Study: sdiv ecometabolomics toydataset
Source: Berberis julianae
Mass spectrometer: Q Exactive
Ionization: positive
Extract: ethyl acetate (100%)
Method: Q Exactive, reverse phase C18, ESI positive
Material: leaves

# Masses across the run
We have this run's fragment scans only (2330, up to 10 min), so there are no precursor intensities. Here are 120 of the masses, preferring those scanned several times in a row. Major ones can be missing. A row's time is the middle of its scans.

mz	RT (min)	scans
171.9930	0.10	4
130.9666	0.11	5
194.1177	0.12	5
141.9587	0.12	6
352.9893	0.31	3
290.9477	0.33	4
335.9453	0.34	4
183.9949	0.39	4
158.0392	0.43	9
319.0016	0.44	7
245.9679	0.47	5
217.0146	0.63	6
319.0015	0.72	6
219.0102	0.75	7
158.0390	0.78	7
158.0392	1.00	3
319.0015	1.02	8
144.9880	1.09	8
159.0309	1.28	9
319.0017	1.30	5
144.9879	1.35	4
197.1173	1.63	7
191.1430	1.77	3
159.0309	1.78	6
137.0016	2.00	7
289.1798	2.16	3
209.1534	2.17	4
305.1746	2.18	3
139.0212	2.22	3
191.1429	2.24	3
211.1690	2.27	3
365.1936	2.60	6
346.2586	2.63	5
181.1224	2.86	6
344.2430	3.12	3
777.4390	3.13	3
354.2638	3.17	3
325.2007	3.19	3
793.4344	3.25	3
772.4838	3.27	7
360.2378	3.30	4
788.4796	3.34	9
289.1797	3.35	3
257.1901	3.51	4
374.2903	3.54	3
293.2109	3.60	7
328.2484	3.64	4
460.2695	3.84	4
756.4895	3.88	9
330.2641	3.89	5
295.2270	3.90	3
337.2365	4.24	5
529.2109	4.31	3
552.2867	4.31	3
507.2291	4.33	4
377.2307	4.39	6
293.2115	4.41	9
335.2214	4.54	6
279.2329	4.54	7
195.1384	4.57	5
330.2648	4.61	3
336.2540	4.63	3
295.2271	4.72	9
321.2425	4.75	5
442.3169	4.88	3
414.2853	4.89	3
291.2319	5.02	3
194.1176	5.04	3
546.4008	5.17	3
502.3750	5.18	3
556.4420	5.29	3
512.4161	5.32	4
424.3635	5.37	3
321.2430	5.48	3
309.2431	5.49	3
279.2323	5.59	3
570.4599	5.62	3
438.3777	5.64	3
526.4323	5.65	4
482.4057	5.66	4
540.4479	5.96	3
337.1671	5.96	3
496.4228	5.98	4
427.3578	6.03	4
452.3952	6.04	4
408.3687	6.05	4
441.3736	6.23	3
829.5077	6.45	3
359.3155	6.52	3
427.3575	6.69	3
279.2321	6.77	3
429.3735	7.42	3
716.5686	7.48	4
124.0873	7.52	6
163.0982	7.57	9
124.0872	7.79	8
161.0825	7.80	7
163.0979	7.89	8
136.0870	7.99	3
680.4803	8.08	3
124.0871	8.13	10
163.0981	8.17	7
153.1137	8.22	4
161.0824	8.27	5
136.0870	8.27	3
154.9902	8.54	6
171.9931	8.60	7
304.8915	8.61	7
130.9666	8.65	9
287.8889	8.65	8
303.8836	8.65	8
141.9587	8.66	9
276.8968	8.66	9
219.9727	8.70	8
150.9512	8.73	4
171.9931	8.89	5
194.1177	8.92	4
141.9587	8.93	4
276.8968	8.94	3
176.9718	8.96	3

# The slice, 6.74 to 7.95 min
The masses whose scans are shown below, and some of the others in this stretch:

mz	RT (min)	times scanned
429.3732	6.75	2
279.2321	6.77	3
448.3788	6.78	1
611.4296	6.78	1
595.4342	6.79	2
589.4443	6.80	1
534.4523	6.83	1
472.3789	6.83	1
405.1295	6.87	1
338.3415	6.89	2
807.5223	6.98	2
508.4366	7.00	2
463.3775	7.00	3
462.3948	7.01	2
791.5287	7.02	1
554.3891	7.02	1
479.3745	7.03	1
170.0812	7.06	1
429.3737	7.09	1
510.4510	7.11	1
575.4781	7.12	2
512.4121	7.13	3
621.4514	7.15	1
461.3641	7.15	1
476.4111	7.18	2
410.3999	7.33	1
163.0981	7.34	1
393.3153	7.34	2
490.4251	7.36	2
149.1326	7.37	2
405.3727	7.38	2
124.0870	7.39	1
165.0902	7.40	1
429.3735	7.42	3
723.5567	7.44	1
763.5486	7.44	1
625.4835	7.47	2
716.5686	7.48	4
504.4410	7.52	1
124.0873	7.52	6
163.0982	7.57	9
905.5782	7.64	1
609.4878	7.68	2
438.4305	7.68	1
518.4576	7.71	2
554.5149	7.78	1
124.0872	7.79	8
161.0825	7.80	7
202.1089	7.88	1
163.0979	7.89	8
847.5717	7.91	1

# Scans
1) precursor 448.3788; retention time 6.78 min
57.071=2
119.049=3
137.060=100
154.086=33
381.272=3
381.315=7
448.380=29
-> Likely formula C28H49NO3 ([M+H]+, ion C28H50NO3+).
Ranked candidates for C28H49NO3 [M+H]+:
N-[2-(3,4-dihydroxyphenyl)ethyl]icosanamide, CCCCCCCCCCCCCCCCCCCC(=O)NCCc1ccc(O)c(O)c1 (in silico), p=0.22
something else, p=0.78
Peaks:
448.380 precursor
381.315 C27H41O+
154.086 C8H12NO2+
137.060 C8H9O2+

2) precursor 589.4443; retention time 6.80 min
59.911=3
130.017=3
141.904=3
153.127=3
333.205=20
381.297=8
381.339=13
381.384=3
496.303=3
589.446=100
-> Best ion formula, uncertain: C36H61O6+. This ion alone may not settle the call.

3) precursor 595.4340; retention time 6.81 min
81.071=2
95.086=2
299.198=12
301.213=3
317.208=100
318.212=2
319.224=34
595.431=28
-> Likely formula C36H60O5 ([M+Na]+, ion C36H60NaO5+).
Peaks:
595.431 precursor
319.224 C18H32NaO3+
317.208 C18H30NaO3+
299.198 C18H28NaO2+

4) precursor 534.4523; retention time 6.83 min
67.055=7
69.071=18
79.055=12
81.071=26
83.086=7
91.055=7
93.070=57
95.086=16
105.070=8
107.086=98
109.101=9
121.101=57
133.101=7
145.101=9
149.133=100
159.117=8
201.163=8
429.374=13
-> Ranked ion formulas (unconfirmed): C33H60NO4+, score 0.89. Under C33H60NO4+: fragment formulas: 429.374 C29H49O2+, 159.117 C12H15+, 149.133 C11H17+, 145.101 C11H13+, 133.101 C10H13+, 121.101 C9H13+, 109.101 C8H13+, 107.086 C8H11+, 105.070 C8H9+, 95.086 C7H11+, 93.070 C7H9+, 91.055 C7H7+, 83.086 C6H11+, 81.071 C6H9+, 79.055 C6H7+, 69.071 C5H9+, 67.055 C5H7+. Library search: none.

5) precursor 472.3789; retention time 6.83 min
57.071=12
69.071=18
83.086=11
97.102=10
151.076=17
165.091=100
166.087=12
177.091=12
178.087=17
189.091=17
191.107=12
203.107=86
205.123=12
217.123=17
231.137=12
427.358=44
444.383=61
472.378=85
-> Best ion formula, uncertain: C30H50NO3+.
Peaks:
472.378 precursor
444.383 C29H50NO2+ (CO lost)
427.358 C29H47O2+ (CH3NO lost)
231.137 C15H19O2+
217.123 C14H17O2+
205.123 C13H17O2+
203.107 C13H15O2+
191.107 C12H15O2+
189.091 C12H13O2+
178.087 C10H12NO2+
177.091 C11H13O2+
166.087 C9H12NO2+
165.091 C10H13O2+
151.076 C9H11O2+
97.102 C7H13+
83.086 C6H11+
69.071 C5H9+
57.071 C4H9+

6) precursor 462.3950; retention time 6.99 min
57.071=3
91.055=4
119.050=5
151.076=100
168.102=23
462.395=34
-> C29H51NO3, [M+H]+, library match (level 2). SMILES CCCCCCCCCCCCCCCCCCCC(=O)NCCc1ccc(O)c(OC)c1 Chain, branch and double-bond positions are not determined.
Peaks:
462.395 precursor
168.102 C9H14NO2+
151.076 C9H11O2+
119.050 C8H7O+
91.055 C7H7+
57.071 C4H9+

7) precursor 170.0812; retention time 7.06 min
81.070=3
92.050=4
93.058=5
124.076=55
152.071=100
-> Likely formula C8H11NO3 ([M+H]+, ion C8H12NO3+).
Peaks:
152.071 C8H10NO2+ (H2O lost)
124.076 C7H10NO+ (CH2O2 lost)

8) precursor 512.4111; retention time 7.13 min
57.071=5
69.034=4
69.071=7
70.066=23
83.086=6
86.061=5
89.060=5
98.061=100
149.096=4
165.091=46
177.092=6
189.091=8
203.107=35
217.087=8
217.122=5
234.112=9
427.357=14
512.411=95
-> The ion is C33H54NO3+.
Peaks:
512.411 precursor
427.357 C29H47O2+ (C4H7NO lost)
234.112 C13H16NO3+
217.122 C14H17O2+
217.087 C13H13O3+
203.107 C13H15O2+
189.091 C12H13O2+
177.092 C11H13O2+
165.091 C10H13O2+
149.096 C10H13O+
98.061 C5H8NO+
86.061 C4H8NO+
83.086 C6H11+
70.066 C4H8N+
69.071 C5H9+
69.034 C4H5O+
57.071 C4H9+

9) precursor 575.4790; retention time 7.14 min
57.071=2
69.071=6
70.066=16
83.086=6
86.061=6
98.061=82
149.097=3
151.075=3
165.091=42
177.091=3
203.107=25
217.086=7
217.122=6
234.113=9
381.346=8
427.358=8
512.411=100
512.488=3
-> Ranked ion formulas (unconfirmed): C35H63N2O4+, score 0.62. Under C35H63N2O4+: fragment formulas: 512.411 C33H54NO3+, 427.358 C29H47O2+, 234.113 C13H16NO3+, 217.122 C14H17O2+, 217.086 C13H13O3+, 203.107 C13H15O2+, 165.091 C10H13O2+, 98.061 C5H8NO+, 86.061 C4H8NO+, 83.086 C6H11+, 70.066 C4H8N+, 69.071 C5H9+. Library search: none.

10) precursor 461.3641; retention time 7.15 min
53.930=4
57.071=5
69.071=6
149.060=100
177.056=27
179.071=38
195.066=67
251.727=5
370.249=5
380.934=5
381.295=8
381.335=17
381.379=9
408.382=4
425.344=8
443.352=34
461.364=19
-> The ion is C29H49O4+.
Peaks:
461.364 precursor
443.352 C29H47O3+ (H2O lost)
425.344 C29H45O2+ (2 H2O lost)
195.066 C10H11O4+
179.071 C10H11O3+
177.056 C10H9O3+
149.060 C9H9O2+
69.071 C5H9+
57.071 C4H9+

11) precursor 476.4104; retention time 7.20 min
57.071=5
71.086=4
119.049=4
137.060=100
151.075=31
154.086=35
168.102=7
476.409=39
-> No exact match. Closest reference: N-Docosanoyltyramine, CCCCCCCCCCCCCCCCCCCCCC(=O)NCCc1ccc(O)cc1 ([M+H]+ 460.4149), shifted by +15.9949 (+O). Ion C30H54NO3+, neutral C30H53NO3. Most simply an extra oxygen (hydroxylated or oxidized form), position undetermined. The scaffold is a hypothesis.
Peaks:
476.409 precursor
154.086 C8H12NO2+
137.060 C8H9O2+
119.049 C8H7O+
71.086 C5H11+
57.071 C4H9+

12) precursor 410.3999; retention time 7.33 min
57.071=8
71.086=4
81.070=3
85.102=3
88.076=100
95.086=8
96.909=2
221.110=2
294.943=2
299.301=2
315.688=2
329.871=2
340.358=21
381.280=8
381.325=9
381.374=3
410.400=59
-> The ion is C26H52NO2+.
Peaks:
410.400 precursor
340.358 C22H46NO+ (C4H6O lost)
95.086 C7H11+
88.076 C4H10NO+
57.071 C4H9+

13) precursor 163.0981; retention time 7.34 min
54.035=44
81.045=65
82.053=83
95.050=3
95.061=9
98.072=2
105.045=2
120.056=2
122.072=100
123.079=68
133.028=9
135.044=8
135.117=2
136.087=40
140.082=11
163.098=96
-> The ion is C8H11N4+.
Peaks:
163.098 precursor
136.087 C7H10N3+ (HCN lost)
123.079 C6H9N3+•
122.072 C6H8N3+ (C2H3N lost)
95.061 C5H7N2+ (C3H4N2 lost)
81.045 C4H5N2+ (C4H6N2 lost)
54.035 C3H4N+ (C5H7N3 lost)

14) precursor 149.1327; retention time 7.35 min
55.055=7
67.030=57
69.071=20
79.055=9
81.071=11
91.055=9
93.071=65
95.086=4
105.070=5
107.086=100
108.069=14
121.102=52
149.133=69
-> The ion is C11H17+.
Peaks:
149.133 precursor
121.102 C9H13+ (C2H4 lost)
107.086 C8H11+ (C3H6 lost)
105.070 C8H9+ (C3H8 lost)
95.086 C7H11+ (C4H6 lost)
93.071 C7H9+ (C4H8 lost)
91.055 C7H7+ (C4H10 lost)
81.071 C6H9+ (C5H8 lost)
79.055 C6H7+ (C5H10 lost)
69.071 C5H9+ (C6H8 lost)
55.055 C4H7+ (C7H10 lost)

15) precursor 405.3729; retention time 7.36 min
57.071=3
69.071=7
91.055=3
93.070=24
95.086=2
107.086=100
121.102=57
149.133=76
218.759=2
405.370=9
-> Best ion formula, uncertain: C27H49O2+.
Peaks:
405.370 precursor
149.133 C11H17+
121.102 C9H13+
107.086 C8H11+
93.070 C7H9+
69.071 C5H9+

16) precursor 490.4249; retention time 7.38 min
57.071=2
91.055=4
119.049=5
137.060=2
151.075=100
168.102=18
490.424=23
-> [M+H]+ of C31H55NO3; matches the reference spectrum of c1(O)ccc(CCNC(=O)CCCCCCCCCCCCCCCCCCCCC)cc1OC. Chain isomers are possible.
Peaks:
490.424 precursor
168.102 C9H14NO2+
151.075 C9H11O2+
137.060 C8H9O2+
119.049 C8H7O+
91.055 C7H7+
57.071 C4H9+

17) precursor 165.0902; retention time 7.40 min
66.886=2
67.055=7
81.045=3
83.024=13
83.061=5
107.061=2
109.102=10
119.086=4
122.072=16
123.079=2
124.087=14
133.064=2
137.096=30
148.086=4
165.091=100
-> The ion is C10H13O2+. Possibly formed in the source.

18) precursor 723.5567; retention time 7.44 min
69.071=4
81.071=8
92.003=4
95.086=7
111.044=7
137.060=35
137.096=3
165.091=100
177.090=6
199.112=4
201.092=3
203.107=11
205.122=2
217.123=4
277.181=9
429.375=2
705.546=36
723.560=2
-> Best formula C46H74O6 as [M+H]+; not identified further.
Peaks:
723.560 precursor
705.546 C46H73O5+ (H2O lost)
277.181 C17H25O3+
217.123 C14H17O2+
203.107 C13H15O2+
165.091 C10H13O2+
137.060 C8H9O2+
111.044 C6H7O2+
95.086 C7H11+
81.071 C6H9+

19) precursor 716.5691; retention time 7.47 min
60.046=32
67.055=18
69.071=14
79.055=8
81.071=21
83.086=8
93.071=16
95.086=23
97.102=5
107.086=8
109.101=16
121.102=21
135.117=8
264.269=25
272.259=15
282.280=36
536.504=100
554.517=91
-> Lipid HexCer 34:0;O4 (C40H79NO10, [M+H-H2O]+); chains and positions are not fixed.
Peaks:
554.517 C34H68NO4+ (C6H10O5 lost)
536.504 C34H66NO3+ (C6H12O6 lost)
282.280 C18H36NO+
272.259 C16H34NO2+
264.269 C18H34N+
135.117 C10H15+
121.102 C9H13+
109.101 C8H13+
107.086 C8H11+
97.102 C7H13+
95.086 C7H11+
93.071 C7H9+
83.086 C6H11+
81.071 C6H9+
79.055 C6H7+
69.071 C5H9+
67.055 C5H7+
60.046 C2H6NO+

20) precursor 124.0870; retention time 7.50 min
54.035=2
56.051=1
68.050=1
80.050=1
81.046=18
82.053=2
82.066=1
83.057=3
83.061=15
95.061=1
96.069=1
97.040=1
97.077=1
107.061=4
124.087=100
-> The ion is C6H10N3+.
Peaks:
124.087 precursor
107.061 C6H7N2+ (NH3 lost)
97.077 C5H9N2+ (HCN lost)
95.061 C5H7N2+ (CH3N lost)
83.061 C4H7N2+ (C2H3N lost)
81.046 C4H5N2+ (C2H5N lost)
80.050 C5H6N+ (CH4N2 lost)
68.050 C4H6N+ (C2H4N2 lost)
56.051 C3H6N+ (C3H4N2 lost)
54.035 C3H4N+ (C3H6N2 lost)

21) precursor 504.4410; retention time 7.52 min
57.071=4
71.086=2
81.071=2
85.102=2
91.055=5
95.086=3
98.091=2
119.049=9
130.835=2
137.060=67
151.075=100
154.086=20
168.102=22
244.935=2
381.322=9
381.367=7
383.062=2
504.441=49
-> The ion is C32H58NO3+.
Peaks:
504.441 precursor
168.102 C9H14NO2+
154.086 C8H12NO2+
151.075 C9H11O2+
137.060 C8H9O2+
119.049 C8H7O+
91.055 C7H7+

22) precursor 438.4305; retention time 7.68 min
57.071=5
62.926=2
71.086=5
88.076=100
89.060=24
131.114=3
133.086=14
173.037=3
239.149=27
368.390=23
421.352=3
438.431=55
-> Best ion formula, uncertain: C28H56NO2+.
Peaks:
438.431 precursor
368.390 C24H50NO+ (C4H6O lost)
88.076 C4H10NO+
71.086 C5H11+
57.071 C4H9+

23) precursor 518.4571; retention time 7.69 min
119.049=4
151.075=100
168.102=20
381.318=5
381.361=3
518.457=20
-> Likely formula C33H59NO3 ([M+H]+, ion C33H60NO3+). Likely class: Phenols.
Ranked candidates for C33H59NO3 [M+H]+:
CCCCCCCCCCCCCCCCCCCCCCCC(=O)NCCc1ccc(O)c(OC)c1 (in silico), p=0.10
something else, p=0.90
Peaks:
518.457 precursor
168.102 C9H14NO2+
151.075 C9H11O2+

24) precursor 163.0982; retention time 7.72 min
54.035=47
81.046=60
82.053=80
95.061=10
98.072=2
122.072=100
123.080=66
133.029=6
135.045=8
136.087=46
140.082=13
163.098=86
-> The ion is C8H11N4+.
Peaks:
163.098 precursor
136.087 C7H10N3+ (HCN lost)
123.080 C6H9N3+•
122.072 C6H8N3+ (C2H3N lost)
95.061 C5H7N2+ (C3H4N2 lost)
81.046 C4H5N2+ (C4H6N2 lost)
54.035 C3H4N+ (C5H7N3 lost)

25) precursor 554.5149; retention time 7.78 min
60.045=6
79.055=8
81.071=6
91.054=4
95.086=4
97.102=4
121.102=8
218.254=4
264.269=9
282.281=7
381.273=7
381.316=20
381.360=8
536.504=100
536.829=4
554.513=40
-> Likely formula C34H67NO4 ([M+H]+, ion C34H68NO4+). Likely class: Sphingolipids.
Peaks:
554.513 precursor
536.504 C34H66NO3+ (H2O lost)
282.281 C18H36NO+
264.269 C18H34N+
121.102 C9H13+
97.102 C7H13+
95.086 C7H11+
81.071 C6H9+
79.055 C6H7+
60.045 C2H6NO+

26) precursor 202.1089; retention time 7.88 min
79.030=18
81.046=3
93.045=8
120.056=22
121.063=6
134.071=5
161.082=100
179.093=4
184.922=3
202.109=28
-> The ion is C10H12N5+.
Peaks:
202.109 precursor
161.082 C8H9N4+ (C2H3N lost)
134.071 C7H8N3+ (C3H4N2 lost)
120.056 C6H6N3+ (C4H6N2 lost)
93.045 C5H5N2+ (C5H7N3 lost)
79.030 C4H3N2+ (C6H9N3 lost)

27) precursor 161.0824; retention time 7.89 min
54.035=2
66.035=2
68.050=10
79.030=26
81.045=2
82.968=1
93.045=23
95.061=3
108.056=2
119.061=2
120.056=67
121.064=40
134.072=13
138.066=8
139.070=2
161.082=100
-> The ion is C8H9N4+.
Peaks:
161.082 precursor
134.072 C7H8N3+ (HCN lost)
121.064 C6H7N3+•
120.056 C6H6N3+ (C2H3N lost)
95.061 C5H7N2+ (C3H2N2 lost)
93.045 C5H5N2+ (C3H4N2 lost)
79.030 C4H3N2+ (C4H6N2 lost)
68.050 C4H6N+ (C4H3N3 lost)

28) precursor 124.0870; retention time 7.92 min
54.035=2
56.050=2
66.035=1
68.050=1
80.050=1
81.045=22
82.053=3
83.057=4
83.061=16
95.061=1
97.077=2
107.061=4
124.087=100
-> The ion is C6H10N3+.
Peaks:
124.087 precursor
107.061 C6H7N2+ (NH3 lost)
97.077 C5H9N2+ (HCN lost)
83.061 C4H7N2+ (C2H3N lost)
81.045 C4H5N2+ (C2H5N lost)
56.050 C3H6N+ (C3H4N2 lost)
54.035 C3H4N+ (C3H6N2 lost)

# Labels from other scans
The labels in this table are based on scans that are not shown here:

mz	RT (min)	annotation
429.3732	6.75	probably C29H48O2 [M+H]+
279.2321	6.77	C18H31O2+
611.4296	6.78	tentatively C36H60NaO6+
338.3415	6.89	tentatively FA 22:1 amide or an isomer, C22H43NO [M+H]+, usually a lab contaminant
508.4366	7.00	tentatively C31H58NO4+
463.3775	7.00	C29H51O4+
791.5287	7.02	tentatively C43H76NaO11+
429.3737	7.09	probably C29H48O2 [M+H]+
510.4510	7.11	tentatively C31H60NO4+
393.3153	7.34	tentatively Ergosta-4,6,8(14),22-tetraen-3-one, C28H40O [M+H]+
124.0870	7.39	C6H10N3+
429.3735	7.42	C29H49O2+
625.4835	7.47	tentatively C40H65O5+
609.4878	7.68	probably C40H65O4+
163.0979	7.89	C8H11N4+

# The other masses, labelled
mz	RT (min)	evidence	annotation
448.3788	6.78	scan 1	probably C28H49NO3 [M+H]+
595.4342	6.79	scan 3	probably C36H60O5 [M+Na]+
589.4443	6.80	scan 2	tentatively C36H61O6+
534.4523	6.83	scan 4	unknown
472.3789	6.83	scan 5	tentatively C30H50NO3+
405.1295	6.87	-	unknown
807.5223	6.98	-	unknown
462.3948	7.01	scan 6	putatively CCCCCCCCCCCCCCCCCCCC(=O)NCCc1ccc(O)c(OC)c1 or an isomer, C29H51NO3 [M+H]+
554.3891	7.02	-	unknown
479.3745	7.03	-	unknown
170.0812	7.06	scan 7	probably C8H11NO3 [M+H]+
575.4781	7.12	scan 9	unknown
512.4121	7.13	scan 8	C33H54NO3+
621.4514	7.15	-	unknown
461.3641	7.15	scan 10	C29H49O4+
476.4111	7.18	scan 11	probably C30H53NO3 [M+H]+
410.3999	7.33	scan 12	C26H52NO2+
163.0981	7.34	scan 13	C8H11N4+
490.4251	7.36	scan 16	putatively CCCCCCCCCCCCCCCCCCCCCC(=O)NCCc1ccc(O)c(OC)c1 or an isomer, C31H55NO3 [M+H]+
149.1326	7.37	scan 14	C11H17+
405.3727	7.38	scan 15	tentatively C27H49O2+
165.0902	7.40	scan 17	probably C10H13O2+
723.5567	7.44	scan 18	probably C46H74O6 [M+H]+
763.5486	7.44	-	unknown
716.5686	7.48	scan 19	HexCer 34:0;O4, C40H79NO10 [M+H-H2O]+
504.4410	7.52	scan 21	C32H58NO3+
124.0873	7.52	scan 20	C6H10N3+
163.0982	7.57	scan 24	C8H11N4+
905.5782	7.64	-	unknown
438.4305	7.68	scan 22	tentatively C28H56NO2+
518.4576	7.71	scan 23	probably C33H59NO3 [M+H]+
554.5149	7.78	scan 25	probably C34H67NO4 [M+H]+
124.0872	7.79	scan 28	C6H10N3+
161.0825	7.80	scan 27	C8H9N4+
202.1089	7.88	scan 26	C10H12N5+
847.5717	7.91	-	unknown